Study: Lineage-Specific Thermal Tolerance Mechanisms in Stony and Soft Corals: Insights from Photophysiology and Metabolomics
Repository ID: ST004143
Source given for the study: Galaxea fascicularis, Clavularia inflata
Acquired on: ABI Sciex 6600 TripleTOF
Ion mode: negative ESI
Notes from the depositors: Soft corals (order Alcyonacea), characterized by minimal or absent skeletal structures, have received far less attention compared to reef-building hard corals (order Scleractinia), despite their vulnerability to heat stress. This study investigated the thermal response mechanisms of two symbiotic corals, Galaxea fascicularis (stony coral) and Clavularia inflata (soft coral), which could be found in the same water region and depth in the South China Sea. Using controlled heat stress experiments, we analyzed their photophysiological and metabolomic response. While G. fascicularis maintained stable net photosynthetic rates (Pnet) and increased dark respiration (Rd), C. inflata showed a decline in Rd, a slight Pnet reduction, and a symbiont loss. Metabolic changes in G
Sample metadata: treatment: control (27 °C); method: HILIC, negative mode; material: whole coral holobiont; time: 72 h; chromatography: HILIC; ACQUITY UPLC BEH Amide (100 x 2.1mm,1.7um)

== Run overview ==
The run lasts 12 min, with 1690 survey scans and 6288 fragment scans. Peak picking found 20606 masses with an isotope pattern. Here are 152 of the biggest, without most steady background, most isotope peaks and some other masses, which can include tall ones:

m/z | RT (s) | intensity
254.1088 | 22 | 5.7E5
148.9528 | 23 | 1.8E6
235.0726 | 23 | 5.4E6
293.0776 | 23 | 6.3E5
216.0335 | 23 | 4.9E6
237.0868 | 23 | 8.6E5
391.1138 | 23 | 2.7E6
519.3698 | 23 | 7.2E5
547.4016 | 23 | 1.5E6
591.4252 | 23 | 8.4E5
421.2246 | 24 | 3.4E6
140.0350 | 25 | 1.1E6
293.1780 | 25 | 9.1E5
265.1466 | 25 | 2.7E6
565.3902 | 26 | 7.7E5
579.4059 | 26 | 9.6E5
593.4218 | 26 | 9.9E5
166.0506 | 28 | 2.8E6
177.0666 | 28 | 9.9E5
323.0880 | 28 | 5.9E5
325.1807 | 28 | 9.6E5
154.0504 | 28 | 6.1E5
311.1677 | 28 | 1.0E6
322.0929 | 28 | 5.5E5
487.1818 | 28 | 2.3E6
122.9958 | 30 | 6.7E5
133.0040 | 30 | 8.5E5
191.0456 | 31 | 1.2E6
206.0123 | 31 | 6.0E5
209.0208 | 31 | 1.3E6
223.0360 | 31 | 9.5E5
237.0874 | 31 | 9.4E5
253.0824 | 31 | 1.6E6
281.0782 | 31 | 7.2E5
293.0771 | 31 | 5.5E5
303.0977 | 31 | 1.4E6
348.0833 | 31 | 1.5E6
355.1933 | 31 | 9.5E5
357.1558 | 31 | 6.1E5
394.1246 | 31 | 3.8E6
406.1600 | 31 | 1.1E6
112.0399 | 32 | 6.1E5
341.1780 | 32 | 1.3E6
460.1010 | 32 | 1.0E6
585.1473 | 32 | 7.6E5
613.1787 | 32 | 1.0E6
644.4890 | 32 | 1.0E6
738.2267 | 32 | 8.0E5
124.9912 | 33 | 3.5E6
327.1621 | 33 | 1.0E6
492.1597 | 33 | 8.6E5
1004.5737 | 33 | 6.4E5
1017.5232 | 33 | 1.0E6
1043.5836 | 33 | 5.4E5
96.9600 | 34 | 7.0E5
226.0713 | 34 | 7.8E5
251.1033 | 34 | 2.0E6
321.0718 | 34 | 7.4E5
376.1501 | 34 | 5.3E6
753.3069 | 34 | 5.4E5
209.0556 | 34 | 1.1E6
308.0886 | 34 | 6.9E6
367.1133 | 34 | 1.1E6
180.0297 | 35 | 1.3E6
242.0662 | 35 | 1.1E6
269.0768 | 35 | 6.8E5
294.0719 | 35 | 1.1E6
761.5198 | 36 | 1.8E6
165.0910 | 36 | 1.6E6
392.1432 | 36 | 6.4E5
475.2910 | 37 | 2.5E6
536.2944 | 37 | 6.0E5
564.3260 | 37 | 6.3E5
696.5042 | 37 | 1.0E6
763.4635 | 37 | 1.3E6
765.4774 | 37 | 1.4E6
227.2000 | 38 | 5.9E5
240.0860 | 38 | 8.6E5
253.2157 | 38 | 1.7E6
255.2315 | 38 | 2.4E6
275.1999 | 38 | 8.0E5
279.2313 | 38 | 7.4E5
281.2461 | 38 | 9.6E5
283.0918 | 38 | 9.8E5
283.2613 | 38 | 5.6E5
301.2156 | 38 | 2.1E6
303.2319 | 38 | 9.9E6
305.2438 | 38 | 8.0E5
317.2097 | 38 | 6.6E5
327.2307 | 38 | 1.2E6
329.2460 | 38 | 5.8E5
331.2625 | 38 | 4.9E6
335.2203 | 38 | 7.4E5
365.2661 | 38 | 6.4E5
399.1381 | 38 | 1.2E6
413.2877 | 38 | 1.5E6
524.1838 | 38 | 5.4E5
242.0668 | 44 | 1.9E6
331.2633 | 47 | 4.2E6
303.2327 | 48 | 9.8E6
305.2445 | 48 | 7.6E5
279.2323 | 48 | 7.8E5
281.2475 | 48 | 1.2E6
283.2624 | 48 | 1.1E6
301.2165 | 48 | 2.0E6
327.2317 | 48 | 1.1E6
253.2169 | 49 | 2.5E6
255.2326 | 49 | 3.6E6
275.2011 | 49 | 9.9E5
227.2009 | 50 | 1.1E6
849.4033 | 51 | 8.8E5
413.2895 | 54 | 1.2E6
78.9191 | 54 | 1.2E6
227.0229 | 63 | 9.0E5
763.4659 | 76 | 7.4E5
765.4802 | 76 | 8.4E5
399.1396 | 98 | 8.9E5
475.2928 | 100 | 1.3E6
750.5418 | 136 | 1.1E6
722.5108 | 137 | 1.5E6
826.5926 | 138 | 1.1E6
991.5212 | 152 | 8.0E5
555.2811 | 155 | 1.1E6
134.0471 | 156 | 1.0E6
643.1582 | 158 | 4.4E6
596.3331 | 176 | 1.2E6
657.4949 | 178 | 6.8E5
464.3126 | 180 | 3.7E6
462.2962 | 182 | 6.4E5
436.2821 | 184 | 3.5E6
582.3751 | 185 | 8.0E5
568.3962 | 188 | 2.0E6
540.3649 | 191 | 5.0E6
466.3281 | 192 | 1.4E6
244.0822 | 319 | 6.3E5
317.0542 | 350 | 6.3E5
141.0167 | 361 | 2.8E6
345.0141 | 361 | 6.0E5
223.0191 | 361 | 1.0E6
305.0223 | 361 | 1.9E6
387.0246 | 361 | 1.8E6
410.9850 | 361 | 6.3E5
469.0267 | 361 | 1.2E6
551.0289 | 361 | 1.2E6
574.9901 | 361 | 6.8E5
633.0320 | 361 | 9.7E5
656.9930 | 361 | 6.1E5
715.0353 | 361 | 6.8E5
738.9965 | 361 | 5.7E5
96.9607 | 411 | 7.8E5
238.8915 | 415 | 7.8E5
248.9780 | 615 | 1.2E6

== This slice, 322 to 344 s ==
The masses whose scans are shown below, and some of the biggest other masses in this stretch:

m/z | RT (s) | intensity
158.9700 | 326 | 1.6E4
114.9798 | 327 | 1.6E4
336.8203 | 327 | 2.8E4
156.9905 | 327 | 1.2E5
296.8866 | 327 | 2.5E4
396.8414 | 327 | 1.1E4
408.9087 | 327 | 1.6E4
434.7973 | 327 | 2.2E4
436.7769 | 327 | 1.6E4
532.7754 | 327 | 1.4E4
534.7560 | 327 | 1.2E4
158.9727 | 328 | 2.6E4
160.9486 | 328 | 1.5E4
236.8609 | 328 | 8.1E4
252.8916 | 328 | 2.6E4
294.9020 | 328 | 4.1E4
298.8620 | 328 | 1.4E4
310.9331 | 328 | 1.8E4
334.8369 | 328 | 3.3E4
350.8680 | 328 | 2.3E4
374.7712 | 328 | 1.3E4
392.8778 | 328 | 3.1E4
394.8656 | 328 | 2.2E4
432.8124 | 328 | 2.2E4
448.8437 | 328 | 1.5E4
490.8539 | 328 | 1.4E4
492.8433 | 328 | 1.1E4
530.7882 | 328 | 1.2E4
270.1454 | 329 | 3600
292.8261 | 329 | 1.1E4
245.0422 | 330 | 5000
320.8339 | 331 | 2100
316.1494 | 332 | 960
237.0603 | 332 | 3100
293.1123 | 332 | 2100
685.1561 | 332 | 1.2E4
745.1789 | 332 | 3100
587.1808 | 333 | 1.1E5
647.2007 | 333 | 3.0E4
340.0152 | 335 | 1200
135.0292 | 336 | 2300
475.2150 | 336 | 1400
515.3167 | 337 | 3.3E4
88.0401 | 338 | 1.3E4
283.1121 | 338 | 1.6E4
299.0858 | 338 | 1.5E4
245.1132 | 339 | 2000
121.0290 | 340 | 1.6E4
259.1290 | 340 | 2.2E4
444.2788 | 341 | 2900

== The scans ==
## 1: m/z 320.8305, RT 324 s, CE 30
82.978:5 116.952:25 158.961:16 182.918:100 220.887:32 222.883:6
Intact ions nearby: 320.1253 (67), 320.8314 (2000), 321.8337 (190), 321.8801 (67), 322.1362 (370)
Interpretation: Likely inorganic or metal-containing ion. Estimated probability 0.80.

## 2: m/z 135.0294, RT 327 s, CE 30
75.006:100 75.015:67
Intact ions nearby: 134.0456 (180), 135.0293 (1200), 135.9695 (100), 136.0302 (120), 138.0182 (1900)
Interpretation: Composition C4H7O5-; not identified further. A better scan would help confirm this. Some main peaks are unassigned, so the spectrum may be mixed.

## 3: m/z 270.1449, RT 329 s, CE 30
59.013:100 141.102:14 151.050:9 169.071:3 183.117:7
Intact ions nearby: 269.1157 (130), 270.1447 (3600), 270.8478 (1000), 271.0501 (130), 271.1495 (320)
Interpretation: Mass differences fit C5H7NO3 to 141.102. Tentative formulas, best first: C12H20N3O4-, score 0.58. The first would be C12H21N3O4 as [M-H]-. Assuming C12H20N3O4-: fragments: 151.050 C7H7N2O2-, 141.102 C7H13N2O-, 59.013 C2H3O2-. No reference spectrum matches.

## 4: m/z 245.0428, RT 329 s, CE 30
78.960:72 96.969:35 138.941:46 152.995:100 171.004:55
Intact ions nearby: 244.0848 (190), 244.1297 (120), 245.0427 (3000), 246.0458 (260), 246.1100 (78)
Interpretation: Composition C6H14O8P-; not identified further. Estimated probability 1.00.
Assigned peaks: 171.004 C3H8O6P- (C3H6O2 lost); 152.995 C3H6O5P- (C3H8O3 lost); 96.969 H2O4P- (C6H12O4 lost); 78.960 O3P- (C6H14O5 lost)

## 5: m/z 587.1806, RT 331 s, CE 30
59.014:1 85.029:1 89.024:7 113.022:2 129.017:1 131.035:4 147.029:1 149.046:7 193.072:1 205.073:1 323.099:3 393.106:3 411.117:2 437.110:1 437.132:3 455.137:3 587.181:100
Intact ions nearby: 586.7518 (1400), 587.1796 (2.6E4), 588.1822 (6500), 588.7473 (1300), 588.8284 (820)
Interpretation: Likely formula C22H36O18 ([M-H]-, ion C22H35O18-). Estimated probability 0.85. Likely class: Organooxygen compounds.
Assigned peaks: 587.181 precursor; 455.137 C17H27O14- (C5H8O4 lost); 437.132 C17H25O13- (C5H10O5 lost); 411.117 C15H23O13- (C7H12O5 lost); 393.106 C15H21O12- (C7H14O6 lost); 323.099 C12H19O10-; 205.073 C8H13O6-; 193.072 C7H13O6-; 149.046 C5H9O5-; 147.029 C5H7O5-; 131.035 C5H7O4-; 129.017 C5H5O4-; 89.024 C3H5O3-; 85.029 C4H5O2-; 59.014 C2H3O2-

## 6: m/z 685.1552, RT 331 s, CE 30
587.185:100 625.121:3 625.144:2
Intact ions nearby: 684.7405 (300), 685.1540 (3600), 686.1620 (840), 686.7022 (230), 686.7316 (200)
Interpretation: Tentative composition C29H33O19-. This ion alone may not settle the call. Some main peaks are unassigned, so the spectrum may be mixed.

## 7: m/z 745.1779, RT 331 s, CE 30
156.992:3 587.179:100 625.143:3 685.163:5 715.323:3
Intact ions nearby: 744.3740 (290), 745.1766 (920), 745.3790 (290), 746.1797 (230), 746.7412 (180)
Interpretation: Tentative formulas, best first: C24H42O24P-, score 0.74. The first would be C24H43O24P as [M-H]-. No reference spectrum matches.

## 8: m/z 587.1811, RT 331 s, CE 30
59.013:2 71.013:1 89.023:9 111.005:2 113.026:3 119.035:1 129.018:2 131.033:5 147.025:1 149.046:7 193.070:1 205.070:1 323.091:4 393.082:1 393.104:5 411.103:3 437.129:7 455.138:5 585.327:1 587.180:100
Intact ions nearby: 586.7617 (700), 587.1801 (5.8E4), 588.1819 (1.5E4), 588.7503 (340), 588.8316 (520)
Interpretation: Likely formula C22H36O18 ([M-H]-, ion C22H35O18-). Estimated probability 0.85. Likely class: Organooxygen compounds.
Assigned peaks: 587.180 precursor; 455.138 C17H27O14- (C5H8O4 lost); 437.129 C17H25O13- (C5H10O5 lost); 411.103 C11H23O16- (C11H12O2 lost); 393.104 C15H21O12- (C7H14O6 lost); 205.070 C8H13O6-; 193.070 C7H13O6-; 149.046 C5H9O5-; 131.033 C5H7O4-; 129.018 C5H5O4-; 119.035 C4H7O4-; 113.026 C5H5O3-; 89.023 C3H5O3-; 71.013 C3H3O2-; 59.013 C2H3O2-

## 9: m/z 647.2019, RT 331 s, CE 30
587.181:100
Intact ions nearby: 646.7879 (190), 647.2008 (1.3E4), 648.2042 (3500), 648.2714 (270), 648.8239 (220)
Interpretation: Appears at about the same time as scan 5, and together they fit one molecule, C22H36O18, as [M-H]- there and [M+CH3COO]- here. The ion is then C24H39O20-.
Assigned peaks: 587.181 C22H35O18- (C2H4O2 lost)

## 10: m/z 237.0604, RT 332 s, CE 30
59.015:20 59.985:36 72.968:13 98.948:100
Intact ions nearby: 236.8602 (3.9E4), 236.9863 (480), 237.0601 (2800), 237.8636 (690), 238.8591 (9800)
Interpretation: Tentative composition C8H13O8-. This ion alone may not settle the call. Some main peaks are unassigned, so the spectrum may be mixed. The spectrum may be mixed.

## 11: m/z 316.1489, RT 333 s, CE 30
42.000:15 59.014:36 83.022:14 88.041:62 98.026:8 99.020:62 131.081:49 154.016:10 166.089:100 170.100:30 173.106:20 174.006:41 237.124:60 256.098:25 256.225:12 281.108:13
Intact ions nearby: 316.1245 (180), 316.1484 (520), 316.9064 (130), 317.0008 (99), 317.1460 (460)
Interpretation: Small ions: 131.081 C5H11N2O2-, 98.026 C4H4NO2-, 88.041 C3H6NO2-, 59.014 C2H3O2-. No formula scored well. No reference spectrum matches.

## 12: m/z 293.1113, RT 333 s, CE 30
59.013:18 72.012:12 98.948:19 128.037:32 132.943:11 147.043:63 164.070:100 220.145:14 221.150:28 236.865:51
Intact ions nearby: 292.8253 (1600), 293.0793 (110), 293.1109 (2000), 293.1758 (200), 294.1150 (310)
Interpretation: Tentatively Glutamylphenylalanine, NC(CCC(=O)NC(Cc1ccccc1)C(=O)O)C(=O)O (C14H18N2O5, [M-H]-). Estimated probability 0.61. Likely class: Carboxylic acids and derivatives.
Assigned peaks: 164.070 C9H10NO2- (C5H7NO3 lost); 147.043 C9H7O2- (C5H10N2O3 lost); 128.037 C5H6NO3- (C9H11NO2 lost); 59.013 C2H3O2-
Ranked candidates for C14H18N2O5 [M-H]-: 61% Glutamylphenylalanine, NC(CCC(=O)NC(Cc1ccccc1)C(=O)O)C(=O)O; 39% something else

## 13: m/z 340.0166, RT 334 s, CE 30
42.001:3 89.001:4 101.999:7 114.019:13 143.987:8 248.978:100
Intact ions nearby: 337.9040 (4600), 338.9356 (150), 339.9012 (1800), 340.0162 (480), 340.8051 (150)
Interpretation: Tentative composition C15H12Cl2NO4-. Estimated probability 0.57. The spectrum may be mixed.
Assigned peaks: 143.987 C5H3ClNO2- (C10H9ClO2 lost); 114.019 C4H4NO3-

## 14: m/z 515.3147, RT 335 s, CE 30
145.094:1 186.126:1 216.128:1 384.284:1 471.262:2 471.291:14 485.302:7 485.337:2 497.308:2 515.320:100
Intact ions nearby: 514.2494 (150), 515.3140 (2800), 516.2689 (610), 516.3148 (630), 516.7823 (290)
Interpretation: Tentative composition C23H43N6O7-. Estimated probability 0.61.
Assigned peaks: 515.320 precursor; 497.308 C23H41N6O6- (H2O lost); 471.291 C21H39N6O6- (C2H4O lost); 471.262 C20H35N6O7- (C3H8 lost)

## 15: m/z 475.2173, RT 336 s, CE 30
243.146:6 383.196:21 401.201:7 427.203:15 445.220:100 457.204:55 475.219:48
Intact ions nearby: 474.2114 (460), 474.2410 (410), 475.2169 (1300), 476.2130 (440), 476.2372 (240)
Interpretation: Mass differences fit H2O to 457.204. Tentative formulas, best first: C23H31N4O7-, score 0.21. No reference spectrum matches.

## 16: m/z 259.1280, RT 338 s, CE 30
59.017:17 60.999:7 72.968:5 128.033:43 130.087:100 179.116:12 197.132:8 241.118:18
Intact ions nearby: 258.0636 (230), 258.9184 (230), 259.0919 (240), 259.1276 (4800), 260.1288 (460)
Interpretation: Composition C11H19N2O5-; not identified further. Estimated probability 0.94. Likely class: Carboxylic acids and derivatives. A better scan would help confirm this.
Assigned peaks: 241.118 C11H17N2O4- (H2O lost); 197.132 C10H17N2O2- (CH2O3 lost); 130.087 C6H12NO2- (C5H7NO3 lost); 128.033 C5H6NO3- (C6H13NO2 lost)

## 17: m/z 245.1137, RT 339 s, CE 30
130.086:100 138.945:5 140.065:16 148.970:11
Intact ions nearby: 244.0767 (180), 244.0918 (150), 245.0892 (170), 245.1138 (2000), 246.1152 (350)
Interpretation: Tentative composition C10H17N2O5-. Estimated probability 0.52.
Assigned peaks: 130.086 C6H12NO2- (C4H5NO3 lost)
Ranked candidates for C10H18N2O5 [M-H]-: 15% Asp-Ile, CCC(C)C(NC(=O)C(N)CC(=O)O)C(=O)O; 4% aspartylleucine, CC(C)CC(NC(=O)C(N)CC(=O)O)C(=O)O; 81% something else

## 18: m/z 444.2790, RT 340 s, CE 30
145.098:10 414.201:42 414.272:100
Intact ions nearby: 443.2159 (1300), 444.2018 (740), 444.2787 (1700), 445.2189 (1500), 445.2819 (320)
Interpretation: Tentative composition C20H38N5O6-. A better scan would help confirm this. Estimated probability 0.81.
Assigned peaks: 414.272 C19H36N5O5- (CH2O lost); 145.098 C6H13N2O2-

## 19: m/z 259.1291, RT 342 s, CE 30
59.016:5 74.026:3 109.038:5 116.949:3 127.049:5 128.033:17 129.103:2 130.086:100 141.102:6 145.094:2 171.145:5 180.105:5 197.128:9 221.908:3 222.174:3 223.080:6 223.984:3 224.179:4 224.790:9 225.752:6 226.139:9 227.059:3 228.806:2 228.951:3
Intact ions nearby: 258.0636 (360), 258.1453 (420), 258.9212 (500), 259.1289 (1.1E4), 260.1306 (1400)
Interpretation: Tentatively gamma-Glutamylleucine, CC(C)CC(NC(=O)CCC(N)C(=O)O)C(=O)O or a related isomer (C11H20N2O5, [M-H]-). Estimated probability 0.54. Likely class: Carboxylic acids and derivatives. A better scan would help confirm this.
Assigned peaks: 197.128 C10H17N2O2- (CH2O3 lost); 180.105 C10H14NO2- (CH5NO3 lost); 141.102 C7H13N2O- (C4H6O4 lost); 130.086 C6H12NO2- (C5H7NO3 lost); 127.049 C5H7N2O2- (C6H12O3 lost)

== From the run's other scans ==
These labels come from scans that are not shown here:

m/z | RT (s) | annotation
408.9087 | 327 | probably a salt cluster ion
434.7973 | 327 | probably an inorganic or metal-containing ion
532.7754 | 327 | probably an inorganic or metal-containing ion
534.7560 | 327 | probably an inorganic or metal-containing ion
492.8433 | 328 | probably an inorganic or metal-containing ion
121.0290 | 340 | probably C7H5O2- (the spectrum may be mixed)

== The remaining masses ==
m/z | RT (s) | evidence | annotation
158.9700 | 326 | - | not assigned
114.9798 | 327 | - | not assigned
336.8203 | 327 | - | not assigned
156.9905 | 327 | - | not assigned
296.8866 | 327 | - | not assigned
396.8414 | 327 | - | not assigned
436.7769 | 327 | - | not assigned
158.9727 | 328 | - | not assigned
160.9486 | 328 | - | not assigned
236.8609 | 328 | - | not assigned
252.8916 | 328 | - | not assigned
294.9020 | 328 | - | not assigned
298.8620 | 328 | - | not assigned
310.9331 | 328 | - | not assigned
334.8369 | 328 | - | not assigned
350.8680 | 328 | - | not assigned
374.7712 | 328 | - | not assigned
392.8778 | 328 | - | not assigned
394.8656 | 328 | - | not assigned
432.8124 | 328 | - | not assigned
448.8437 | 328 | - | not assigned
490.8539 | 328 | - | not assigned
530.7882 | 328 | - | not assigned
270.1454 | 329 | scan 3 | not assigned
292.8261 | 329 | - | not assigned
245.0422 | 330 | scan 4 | C6H14O8P-
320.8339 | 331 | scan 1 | probably an inorganic or metal-containing ion
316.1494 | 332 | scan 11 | not assigned
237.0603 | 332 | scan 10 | tentatively C8H13O8- (the spectrum may be mixed)
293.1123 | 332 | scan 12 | tentatively Glutamylphenylalanine, C14H18N2O5 [M-H]-
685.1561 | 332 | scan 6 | tentatively C29H33O19- (the spectrum may be mixed)
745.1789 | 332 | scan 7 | not assigned
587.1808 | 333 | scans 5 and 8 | probably C22H36O18 [M-H]-
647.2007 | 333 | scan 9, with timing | probably [M+CH3COO]- of the molecule that gives 587.1808 (C22H36O18)
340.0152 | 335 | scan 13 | tentatively C15H12Cl2NO4- (the spectrum may be mixed)
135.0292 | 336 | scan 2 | probably C4H7O5- (the spectrum may be mixed)
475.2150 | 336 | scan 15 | not assigned
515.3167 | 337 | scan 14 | tentatively C23H43N6O7-
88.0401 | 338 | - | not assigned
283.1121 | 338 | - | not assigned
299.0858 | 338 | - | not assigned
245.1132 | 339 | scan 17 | tentatively C10H17N2O5-
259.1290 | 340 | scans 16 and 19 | tentatively gamma-Glutamylleucine or an isomer, C11H20N2O5 [M-H]-
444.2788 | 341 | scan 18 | tentatively C20H38N5O6-

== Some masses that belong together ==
- At 333 s, 2 masses probably come from one molecule, C22H36O18: 587.1808 [M-H]- and 647.2007 [M+CH3COO]-.